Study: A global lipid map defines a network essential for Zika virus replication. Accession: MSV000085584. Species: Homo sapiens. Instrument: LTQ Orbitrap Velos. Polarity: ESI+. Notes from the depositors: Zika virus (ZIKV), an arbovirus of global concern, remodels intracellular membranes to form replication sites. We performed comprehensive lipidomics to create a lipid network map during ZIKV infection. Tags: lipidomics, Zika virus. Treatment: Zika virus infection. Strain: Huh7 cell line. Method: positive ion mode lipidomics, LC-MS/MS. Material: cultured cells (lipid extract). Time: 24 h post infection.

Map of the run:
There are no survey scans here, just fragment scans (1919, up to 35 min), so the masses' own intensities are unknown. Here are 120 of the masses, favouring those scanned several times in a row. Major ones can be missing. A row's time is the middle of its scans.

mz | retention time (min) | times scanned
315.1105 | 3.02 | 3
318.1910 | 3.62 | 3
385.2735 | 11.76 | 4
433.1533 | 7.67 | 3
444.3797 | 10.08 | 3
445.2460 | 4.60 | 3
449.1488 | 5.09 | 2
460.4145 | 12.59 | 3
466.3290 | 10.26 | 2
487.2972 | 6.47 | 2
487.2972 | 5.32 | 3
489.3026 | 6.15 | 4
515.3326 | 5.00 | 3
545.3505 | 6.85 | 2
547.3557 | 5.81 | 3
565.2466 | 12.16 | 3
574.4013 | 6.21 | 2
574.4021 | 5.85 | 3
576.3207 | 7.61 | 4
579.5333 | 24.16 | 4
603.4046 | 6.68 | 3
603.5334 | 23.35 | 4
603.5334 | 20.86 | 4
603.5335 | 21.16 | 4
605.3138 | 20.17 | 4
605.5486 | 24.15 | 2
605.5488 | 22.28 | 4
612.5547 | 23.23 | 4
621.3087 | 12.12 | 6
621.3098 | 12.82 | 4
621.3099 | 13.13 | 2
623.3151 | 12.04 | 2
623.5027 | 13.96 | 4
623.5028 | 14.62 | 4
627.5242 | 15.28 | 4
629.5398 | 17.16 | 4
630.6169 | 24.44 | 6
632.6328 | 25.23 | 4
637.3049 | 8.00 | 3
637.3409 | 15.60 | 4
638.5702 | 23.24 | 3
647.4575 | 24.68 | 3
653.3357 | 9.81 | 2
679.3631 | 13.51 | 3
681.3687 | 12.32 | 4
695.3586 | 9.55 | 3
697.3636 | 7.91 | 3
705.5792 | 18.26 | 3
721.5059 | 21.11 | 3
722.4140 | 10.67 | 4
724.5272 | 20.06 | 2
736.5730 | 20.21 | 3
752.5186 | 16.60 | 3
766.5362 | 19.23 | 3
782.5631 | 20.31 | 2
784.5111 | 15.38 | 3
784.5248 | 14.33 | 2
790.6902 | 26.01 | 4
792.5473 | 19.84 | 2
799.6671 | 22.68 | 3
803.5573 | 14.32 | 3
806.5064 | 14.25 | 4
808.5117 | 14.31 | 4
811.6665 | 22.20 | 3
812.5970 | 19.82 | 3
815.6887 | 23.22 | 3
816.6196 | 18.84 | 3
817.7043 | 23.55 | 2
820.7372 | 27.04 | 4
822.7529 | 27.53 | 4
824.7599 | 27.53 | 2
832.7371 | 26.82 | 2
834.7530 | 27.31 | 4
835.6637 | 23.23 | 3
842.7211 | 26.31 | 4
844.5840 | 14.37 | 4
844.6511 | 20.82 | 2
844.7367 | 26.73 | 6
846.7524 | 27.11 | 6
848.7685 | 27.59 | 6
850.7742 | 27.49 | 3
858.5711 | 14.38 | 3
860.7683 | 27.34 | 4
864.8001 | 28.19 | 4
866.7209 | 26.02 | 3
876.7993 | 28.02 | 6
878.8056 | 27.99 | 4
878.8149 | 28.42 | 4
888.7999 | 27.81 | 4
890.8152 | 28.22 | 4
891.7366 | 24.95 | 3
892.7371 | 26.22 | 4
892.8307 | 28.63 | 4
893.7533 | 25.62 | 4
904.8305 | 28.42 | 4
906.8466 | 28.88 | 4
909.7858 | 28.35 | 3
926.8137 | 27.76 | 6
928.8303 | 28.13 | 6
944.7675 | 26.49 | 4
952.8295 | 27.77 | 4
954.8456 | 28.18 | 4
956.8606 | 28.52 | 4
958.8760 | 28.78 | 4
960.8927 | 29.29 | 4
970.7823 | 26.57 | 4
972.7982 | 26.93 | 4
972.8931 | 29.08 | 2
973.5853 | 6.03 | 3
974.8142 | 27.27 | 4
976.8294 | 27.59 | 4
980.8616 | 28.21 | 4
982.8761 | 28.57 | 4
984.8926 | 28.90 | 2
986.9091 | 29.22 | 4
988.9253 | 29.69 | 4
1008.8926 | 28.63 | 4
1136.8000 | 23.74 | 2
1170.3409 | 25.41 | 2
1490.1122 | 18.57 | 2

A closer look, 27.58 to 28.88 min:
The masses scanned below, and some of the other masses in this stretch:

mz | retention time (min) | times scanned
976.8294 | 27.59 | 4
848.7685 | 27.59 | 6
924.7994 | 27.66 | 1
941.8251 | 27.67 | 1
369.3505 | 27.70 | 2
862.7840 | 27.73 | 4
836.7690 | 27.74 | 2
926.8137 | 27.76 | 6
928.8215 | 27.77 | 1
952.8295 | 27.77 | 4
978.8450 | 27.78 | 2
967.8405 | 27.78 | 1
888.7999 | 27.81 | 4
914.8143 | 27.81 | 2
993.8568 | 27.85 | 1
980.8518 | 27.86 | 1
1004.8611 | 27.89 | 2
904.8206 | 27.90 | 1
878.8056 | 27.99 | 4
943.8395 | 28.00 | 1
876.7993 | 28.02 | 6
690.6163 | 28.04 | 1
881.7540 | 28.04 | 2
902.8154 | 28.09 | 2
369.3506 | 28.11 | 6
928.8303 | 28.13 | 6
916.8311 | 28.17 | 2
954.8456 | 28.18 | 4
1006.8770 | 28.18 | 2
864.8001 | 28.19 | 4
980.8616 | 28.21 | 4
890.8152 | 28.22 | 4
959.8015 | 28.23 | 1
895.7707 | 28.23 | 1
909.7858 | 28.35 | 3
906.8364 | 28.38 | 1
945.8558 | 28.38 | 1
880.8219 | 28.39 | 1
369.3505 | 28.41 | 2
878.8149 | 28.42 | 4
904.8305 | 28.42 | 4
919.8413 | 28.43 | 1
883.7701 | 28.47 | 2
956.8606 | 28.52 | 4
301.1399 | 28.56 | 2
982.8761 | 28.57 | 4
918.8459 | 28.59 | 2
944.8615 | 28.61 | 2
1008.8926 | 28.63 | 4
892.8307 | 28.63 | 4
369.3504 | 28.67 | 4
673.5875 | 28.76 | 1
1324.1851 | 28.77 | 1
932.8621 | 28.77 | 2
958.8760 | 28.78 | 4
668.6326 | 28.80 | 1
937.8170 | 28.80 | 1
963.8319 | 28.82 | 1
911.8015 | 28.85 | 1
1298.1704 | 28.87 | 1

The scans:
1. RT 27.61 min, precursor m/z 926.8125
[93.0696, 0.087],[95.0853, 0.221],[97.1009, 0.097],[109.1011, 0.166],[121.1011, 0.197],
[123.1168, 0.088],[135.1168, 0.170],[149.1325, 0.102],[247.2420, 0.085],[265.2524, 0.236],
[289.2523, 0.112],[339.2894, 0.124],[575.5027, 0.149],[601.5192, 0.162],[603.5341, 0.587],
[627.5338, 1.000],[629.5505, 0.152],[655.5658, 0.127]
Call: Lipid: TG 56:5 (C59H104O6, [M+NH4]+).
Fragment ions: 655.5658 C43H75O4+; 629.5505 C41H73O4+; 627.5338 C41H71O4+; 603.5341 C39H71O4+; 601.5192 C39H69O4+; 575.5027 C37H67O4+; 339.2894 C21H39O3+; 289.2523 C20H33O+; 265.2524 C18H33O+; 247.2420 C18H31+; 149.1325 C11H17+; 135.1168 C10H15+; 123.1168 C9H15+; 121.1011 C9H13+; 109.1011 C8H13+; 97.1009 C7H13+; 95.0853 C7H11+; 93.0696 C7H9+

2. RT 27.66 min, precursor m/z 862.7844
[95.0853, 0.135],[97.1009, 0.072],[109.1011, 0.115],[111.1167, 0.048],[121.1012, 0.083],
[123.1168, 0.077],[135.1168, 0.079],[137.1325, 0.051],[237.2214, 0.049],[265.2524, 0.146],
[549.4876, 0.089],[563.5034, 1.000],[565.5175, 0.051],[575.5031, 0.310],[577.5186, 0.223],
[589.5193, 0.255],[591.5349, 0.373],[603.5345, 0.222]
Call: triacylglycerol; TG 51:2; C54H100O6; [M+NH4]+.
Fragment ions: 603.5345 C39H71O4+; 591.5349 C38H71O4+; 589.5193 C38H69O4+; 577.5186 C37H69O4+; 575.5031 C37H67O4+; 565.5175 C36H69O4+; 563.5034 C36H67O4+; 549.4876 C35H65O4+; 265.2524 C18H33O+; 237.2214 C16H29O+; 137.1325 C10H17+; 135.1168 C10H15+; 123.1168 C9H15+; 121.1012 C9H13+; 111.1167 C8H15+; 109.1011 C8H13+; 97.1009 C7H13+; 95.0853 C7H11+

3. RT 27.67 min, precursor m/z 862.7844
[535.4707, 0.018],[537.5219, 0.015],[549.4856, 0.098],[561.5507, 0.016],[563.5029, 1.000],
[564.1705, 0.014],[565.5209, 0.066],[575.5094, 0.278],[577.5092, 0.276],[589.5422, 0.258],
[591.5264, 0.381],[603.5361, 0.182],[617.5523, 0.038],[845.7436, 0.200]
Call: The ion is C54H104NO6+. Likely class: Glycerolipids.
Fragment ions: 603.5361 C39H71O4+; 589.5422 C38H71NO3+•; 565.5209 C36H69O4+; 563.5029 C36H67O4+; 549.4856 C35H65O4+

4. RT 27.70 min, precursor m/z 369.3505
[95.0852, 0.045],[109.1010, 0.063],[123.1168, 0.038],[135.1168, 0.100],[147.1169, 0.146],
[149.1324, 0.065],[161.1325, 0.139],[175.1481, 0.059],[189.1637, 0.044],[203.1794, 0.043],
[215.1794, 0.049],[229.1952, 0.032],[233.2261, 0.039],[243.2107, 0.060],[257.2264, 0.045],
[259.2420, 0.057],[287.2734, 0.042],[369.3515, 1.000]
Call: The ion is C27H45+. Likely class: Steroids and steroid derivatives.
Fragment ions: 369.3515 C27H45+ precursor; 287.2734 C21H35+ (loss of C6H10); 259.2420 C19H31+; 257.2264 C19H29+; 243.2107 C18H27+; 233.2261 C17H29+; 229.1952 C17H25+; 215.1794 C16H23+; 203.1794 C15H23+; 189.1637 C14H21+; 175.1481 C13H19+; 161.1325 C12H17+; 149.1324 C11H17+; 147.1169 C11H15+; 135.1168 C10H15+; 123.1168 C9H15+; 109.1010 C8H13+; 95.0852 C7H11+

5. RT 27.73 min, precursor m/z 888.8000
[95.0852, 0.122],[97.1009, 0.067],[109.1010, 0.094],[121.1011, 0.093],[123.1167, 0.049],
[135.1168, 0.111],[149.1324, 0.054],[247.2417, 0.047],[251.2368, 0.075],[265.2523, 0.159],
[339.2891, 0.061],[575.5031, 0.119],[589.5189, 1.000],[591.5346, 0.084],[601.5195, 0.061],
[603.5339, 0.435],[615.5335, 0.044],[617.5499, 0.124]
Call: Level 3: TG 53:3 | C56H102O6 | [M+NH4]+. Only the total of carbons and double bonds is known.
Fragment ions: 617.5499 C40H73O4+; 615.5335 C40H71O4+; 603.5339 C39H71O4+; 601.5195 C39H69O4+; 591.5346 C38H71O4+; 589.5189 C38H69O4+; 575.5031 C37H67O4+; 339.2891 C21H39O3+; 265.2523 C18H33O+; 251.2368 C17H31O+; 247.2417 C18H31+; 149.1324 C11H17+; 135.1168 C10H15+; 123.1167 C9H15+; 121.1011 C9H13+; 109.1010 C8H13+; 97.1009 C7H13+; 95.0852 C7H11+

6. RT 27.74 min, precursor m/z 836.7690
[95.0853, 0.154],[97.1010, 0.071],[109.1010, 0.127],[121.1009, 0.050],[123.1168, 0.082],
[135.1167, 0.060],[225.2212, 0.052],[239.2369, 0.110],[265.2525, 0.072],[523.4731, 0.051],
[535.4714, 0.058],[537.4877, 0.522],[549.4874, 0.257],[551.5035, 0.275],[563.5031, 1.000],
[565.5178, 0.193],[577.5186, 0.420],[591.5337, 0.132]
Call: Lipid: TG 49:1 (C52H98O6, [M+NH4]+).
Fragment ions: 591.5337 C38H71O4+; 577.5186 C37H69O4+; 565.5178 C36H69O4+; 563.5031 C36H67O4+; 551.5035 C35H67O4+; 549.4874 C35H65O4+; 537.4877 C34H65O4+; 535.4714 C34H63O4+; 523.4731 C33H63O4+; 265.2525 C18H33O+; 239.2369 C16H31O+; 225.2212 C15H29O+; 135.1167 C10H15+; 123.1168 C9H15+; 121.1009 C9H13+; 109.1010 C8H13+; 97.1010 C7H13+; 95.0853 C7H11+

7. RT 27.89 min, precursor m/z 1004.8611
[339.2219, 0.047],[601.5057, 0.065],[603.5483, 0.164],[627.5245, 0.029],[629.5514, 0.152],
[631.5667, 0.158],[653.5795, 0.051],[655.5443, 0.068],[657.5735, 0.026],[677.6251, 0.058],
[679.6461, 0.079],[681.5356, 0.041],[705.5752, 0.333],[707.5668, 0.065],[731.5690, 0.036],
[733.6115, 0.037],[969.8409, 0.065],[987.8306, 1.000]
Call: Best ion formula, uncertain: C65H114NO6+.

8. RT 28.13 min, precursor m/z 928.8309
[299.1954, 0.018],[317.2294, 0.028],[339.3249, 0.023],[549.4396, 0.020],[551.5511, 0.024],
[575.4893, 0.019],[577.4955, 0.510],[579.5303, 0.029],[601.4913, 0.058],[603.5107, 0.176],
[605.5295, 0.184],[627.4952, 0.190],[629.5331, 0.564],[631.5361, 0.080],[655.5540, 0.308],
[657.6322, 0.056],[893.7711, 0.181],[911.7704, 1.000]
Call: Best ion formula, uncertain: C59H110NO6+. This scan alone may not settle the call. Much of the strong signal is not assigned to this ion.

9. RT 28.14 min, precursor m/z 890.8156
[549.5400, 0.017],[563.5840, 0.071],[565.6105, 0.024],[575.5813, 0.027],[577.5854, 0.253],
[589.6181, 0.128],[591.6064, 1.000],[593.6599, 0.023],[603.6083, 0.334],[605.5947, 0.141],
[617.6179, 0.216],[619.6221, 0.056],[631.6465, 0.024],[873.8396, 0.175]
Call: Best ion formula, uncertain: C56H108NO6+.
Fragment ions: 603.6083 C41H79O2+; 591.6064 C40H79O2+

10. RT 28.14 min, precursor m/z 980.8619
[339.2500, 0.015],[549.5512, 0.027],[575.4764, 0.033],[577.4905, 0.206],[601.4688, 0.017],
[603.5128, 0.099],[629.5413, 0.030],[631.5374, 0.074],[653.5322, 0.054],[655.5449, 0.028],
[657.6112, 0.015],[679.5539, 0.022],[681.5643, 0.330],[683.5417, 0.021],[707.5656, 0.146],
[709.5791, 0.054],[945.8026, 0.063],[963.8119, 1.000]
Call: The ion is C63H114NO6+. Much of the strong signal is not assigned to this ion.

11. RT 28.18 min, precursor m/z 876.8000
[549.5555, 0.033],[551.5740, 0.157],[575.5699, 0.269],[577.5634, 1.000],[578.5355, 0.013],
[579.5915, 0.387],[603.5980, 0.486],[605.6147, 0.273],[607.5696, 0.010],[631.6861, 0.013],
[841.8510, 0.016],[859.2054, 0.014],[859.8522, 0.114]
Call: Best ion formula, uncertain: C55H106NO6+.

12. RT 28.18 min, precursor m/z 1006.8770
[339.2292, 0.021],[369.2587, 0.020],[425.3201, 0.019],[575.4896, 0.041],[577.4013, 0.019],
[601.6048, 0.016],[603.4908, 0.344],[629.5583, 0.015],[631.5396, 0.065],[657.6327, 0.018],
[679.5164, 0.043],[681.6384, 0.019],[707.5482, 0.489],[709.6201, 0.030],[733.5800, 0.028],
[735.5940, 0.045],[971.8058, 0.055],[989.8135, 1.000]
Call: Best ion formula, uncertain: C65H116NO6+. Much of the strong signal is not assigned to this ion.

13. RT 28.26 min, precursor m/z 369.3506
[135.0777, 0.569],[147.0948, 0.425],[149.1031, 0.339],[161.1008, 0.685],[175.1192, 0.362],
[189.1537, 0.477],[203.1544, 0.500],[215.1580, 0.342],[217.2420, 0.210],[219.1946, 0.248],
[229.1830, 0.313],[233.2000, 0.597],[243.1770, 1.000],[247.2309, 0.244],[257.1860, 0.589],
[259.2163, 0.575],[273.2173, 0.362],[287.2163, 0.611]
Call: The ion is C27H45+. This scan alone may not settle the call. Much of the strong signal is not assigned to this ion.

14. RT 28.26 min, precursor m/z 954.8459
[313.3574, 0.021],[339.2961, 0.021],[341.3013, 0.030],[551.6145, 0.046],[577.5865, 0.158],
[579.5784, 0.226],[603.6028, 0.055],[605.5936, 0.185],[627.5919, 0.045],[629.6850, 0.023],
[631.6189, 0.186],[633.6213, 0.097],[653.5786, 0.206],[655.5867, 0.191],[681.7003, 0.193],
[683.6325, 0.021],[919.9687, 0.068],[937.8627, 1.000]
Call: Best ion formula, uncertain: C61H112NO6+.

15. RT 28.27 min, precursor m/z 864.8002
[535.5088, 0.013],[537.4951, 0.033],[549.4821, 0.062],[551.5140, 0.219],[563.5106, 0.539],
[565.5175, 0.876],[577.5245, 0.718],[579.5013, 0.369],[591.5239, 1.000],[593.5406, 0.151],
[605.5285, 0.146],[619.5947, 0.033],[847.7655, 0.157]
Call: Best ion formula, uncertain: C54H106NO6+. This scan alone may not settle the call.

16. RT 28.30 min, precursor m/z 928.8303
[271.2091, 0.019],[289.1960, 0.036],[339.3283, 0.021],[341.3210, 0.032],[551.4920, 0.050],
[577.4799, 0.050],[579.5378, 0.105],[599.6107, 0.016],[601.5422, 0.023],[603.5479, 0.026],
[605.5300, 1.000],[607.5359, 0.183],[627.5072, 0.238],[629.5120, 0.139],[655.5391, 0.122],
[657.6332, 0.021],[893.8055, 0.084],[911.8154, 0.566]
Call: Best ion formula, uncertain: C59H110NO6+. Much of the strong signal is not assigned to this ion.

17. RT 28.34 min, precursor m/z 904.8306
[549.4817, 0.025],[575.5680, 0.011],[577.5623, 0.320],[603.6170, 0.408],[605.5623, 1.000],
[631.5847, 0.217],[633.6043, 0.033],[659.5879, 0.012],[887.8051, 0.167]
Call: Best ion formula, uncertain: C57H110NO6+.

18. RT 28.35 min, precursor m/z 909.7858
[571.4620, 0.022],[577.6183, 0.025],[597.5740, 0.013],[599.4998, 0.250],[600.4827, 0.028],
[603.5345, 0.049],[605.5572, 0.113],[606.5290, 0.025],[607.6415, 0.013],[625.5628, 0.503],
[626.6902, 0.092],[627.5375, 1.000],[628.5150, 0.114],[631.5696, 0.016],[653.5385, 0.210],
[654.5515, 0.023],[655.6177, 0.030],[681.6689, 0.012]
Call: The ion is C57H106NaO6+. This scan alone may not settle the call.

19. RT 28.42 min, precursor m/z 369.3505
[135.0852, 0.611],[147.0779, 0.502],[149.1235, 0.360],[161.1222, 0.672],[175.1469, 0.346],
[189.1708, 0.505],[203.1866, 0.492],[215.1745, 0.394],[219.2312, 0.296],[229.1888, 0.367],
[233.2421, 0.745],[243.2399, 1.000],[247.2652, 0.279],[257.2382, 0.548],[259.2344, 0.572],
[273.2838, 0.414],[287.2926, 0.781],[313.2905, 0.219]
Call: The ion is C27H45+. This scan alone may not settle the call. Much of the strong signal is not assigned to this ion.

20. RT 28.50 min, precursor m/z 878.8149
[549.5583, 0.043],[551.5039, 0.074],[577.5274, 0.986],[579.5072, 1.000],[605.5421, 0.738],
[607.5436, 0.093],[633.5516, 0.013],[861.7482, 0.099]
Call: The ion is C55H108NO6+. This scan alone may not settle the call.

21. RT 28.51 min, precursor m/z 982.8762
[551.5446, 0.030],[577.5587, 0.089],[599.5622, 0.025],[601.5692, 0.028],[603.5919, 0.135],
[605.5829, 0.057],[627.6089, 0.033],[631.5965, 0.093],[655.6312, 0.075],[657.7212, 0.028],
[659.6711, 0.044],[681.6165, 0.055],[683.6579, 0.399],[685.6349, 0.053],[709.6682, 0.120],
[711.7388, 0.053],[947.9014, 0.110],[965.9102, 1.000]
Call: Best ion formula, uncertain: C63H116NO6+. Much of the strong signal is not assigned to this ion.

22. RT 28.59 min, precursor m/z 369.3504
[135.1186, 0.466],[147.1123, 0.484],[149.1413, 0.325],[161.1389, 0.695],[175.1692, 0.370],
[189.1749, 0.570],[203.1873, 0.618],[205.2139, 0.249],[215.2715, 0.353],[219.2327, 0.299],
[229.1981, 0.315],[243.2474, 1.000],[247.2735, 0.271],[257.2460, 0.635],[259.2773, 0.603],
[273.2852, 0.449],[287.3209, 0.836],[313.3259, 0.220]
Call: Best ion formula, uncertain: C27H45+. This scan alone may not settle the call. Much of the strong signal is not assigned to this ion.

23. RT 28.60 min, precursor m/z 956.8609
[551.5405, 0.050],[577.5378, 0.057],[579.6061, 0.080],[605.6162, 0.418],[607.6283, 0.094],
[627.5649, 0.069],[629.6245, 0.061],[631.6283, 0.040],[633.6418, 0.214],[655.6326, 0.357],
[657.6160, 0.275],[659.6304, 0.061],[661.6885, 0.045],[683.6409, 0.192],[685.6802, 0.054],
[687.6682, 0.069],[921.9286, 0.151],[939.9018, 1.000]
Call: Best ion formula, uncertain: C61H114NO6+.

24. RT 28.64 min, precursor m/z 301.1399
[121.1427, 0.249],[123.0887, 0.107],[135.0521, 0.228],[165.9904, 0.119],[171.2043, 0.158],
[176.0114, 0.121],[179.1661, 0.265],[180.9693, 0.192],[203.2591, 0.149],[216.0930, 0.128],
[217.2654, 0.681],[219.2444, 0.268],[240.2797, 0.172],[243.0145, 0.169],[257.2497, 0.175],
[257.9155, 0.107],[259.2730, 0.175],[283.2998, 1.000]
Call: Best ion formula, uncertain: C16H22NaO4+. This scan alone may not settle the call.

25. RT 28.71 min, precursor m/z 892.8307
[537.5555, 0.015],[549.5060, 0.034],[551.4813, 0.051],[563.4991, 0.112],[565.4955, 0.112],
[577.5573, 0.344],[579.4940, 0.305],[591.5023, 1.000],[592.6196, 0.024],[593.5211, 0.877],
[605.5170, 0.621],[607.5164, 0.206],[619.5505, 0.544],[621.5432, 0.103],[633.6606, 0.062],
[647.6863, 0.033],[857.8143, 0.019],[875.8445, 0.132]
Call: The ion is C56H110NO6+. Much of the strong signal is not assigned to this ion.

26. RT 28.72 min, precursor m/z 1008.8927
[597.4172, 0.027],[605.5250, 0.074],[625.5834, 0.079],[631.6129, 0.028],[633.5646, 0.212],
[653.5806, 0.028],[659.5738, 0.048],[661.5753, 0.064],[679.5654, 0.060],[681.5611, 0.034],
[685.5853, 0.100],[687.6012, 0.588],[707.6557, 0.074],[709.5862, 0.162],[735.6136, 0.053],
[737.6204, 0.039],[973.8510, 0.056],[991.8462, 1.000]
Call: Best ion formula, uncertain: C65H118NO6+. Much of the strong signal is not assigned to this ion.

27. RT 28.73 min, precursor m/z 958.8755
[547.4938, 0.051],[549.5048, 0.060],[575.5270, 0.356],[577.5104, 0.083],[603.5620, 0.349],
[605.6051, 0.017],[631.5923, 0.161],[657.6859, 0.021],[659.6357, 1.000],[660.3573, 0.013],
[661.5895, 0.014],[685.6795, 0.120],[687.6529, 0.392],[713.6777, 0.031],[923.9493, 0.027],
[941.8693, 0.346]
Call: Best ion formula, uncertain: C61H116NO6+.
Fragment ions: 687.6529 C45H85NO3+•; 659.6357 C44H83O3+; 575.5270 C37H69NO3+•; 547.4938 C32H67O6+

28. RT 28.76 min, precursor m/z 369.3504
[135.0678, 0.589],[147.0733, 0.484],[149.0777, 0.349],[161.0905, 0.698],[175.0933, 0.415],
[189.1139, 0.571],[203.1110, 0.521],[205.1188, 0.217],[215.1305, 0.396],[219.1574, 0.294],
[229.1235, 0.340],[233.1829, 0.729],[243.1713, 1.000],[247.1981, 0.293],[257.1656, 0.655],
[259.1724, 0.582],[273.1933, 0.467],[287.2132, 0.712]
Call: The ion is C27H45+. This scan alone may not settle the call. Much of the strong signal is not assigned to this ion.

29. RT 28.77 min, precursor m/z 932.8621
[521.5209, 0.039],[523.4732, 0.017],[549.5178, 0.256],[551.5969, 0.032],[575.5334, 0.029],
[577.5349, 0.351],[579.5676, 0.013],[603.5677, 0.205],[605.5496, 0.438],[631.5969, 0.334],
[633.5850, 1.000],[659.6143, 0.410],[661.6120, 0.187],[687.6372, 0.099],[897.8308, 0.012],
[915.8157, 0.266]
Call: The ion is C59H114NO6+.

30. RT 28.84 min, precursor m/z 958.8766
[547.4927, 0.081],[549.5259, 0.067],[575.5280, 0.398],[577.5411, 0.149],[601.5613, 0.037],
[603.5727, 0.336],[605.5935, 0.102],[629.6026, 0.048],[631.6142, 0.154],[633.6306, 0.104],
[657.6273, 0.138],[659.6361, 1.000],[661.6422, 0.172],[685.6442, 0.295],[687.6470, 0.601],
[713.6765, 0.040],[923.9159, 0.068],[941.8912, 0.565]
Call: Best ion formula, uncertain: C61H116NO6+.

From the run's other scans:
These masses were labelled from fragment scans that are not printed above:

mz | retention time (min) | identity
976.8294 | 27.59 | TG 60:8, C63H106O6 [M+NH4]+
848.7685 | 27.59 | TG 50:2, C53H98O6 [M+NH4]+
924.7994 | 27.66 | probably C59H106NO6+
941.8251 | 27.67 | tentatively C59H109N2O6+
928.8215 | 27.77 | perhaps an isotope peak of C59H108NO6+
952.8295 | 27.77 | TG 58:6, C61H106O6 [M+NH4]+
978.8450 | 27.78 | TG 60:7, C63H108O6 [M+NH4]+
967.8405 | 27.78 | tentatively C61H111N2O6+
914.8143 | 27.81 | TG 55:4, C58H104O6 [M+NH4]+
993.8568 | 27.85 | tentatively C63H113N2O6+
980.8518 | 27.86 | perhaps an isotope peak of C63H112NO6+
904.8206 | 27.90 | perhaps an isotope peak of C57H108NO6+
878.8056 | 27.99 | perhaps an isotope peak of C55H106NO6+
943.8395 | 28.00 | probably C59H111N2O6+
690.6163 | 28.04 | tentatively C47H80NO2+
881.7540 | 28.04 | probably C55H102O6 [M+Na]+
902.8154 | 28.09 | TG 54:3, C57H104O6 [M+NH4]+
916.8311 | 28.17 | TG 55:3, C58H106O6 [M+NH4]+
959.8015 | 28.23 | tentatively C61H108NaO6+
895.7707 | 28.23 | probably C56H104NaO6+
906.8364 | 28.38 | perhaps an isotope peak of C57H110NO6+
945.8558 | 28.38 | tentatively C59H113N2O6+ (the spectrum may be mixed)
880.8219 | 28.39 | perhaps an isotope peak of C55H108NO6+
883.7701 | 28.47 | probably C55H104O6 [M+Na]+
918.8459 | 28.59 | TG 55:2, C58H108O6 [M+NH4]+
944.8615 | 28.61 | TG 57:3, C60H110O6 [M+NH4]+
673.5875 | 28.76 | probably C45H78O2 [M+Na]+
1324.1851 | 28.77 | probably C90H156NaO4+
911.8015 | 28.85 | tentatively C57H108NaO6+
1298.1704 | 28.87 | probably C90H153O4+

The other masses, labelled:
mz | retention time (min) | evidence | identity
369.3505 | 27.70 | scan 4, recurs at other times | C27H45+ (perhaps background, or a peak's tail)
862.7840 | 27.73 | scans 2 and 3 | TG 51:2, C54H100O6 [M+NH4]+
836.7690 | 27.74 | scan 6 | TG 49:1, C52H98O6 [M+NH4]+
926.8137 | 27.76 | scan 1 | TG 56:5, C59H104O6 [M+NH4]+
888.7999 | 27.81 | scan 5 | TG 53:3, C56H102O6 [M+NH4]+
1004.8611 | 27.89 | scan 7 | tentatively C65H114NO6+
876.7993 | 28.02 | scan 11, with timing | probably [M+NH4]+ of the molecule that gives 881.7540 (C55H102O6)
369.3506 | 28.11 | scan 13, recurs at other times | probably C27H45+ (the spectrum may be mixed) (perhaps background, or a peak's tail)
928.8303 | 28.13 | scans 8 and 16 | tentatively C59H110NO6+ (the spectrum may be mixed)
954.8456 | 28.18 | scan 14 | tentatively C61H112NO6+
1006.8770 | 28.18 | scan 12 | tentatively C65H116NO6+ (the spectrum may be mixed)
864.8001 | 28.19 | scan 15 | tentatively C54H106NO6+
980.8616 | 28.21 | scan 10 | probably C63H114NO6+ (the spectrum may be mixed)
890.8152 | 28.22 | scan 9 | tentatively C56H108NO6+
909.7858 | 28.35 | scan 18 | probably C57H106NaO6+
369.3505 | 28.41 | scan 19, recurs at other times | probably C27H45+ (the spectrum may be mixed) (perhaps background, or a peak's tail)
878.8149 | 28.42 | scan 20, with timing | probably [M+NH4]+ of the molecule that gives 883.7701 (C55H104O6)
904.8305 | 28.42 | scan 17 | tentatively C57H110NO6+
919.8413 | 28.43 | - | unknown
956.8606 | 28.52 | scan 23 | tentatively C61H114NO6+
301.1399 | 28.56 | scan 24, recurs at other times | tentatively C16H22NaO4+ (perhaps background, or a peak's tail)
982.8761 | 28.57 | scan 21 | tentatively C63H116NO6+ (the spectrum may be mixed)
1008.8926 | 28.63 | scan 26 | tentatively C65H118NO6+ (the spectrum may be mixed)
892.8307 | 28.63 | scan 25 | probably C56H110NO6+ (the spectrum may be mixed)
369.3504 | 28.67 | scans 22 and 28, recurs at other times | tentatively C27H45+ (the spectrum may be mixed) (perhaps background, or a peak's tail)
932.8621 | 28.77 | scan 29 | probably C59H114NO6+
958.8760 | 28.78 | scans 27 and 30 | tentatively C61H116NO6+
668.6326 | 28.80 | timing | probably [M+NH4]+ of the molecule that gives 673.5875 (C45H78O2)
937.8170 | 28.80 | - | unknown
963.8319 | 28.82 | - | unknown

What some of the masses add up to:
- At 28.04 min, 2 masses probably come from one molecule, C55H102O6: 881.7540 [M+Na]+ and 876.7993 [M+NH4]+.
- At 28.47 min, 2 masses probably come from one molecule, C55H104O6: 883.7701 [M+Na]+ and 878.8149 [M+NH4]+.
- At 28.76 min, 2 masses probably come from one molecule, C45H78O2: 673.5875 [M+Na]+ and 668.6326 [M+NH4]+.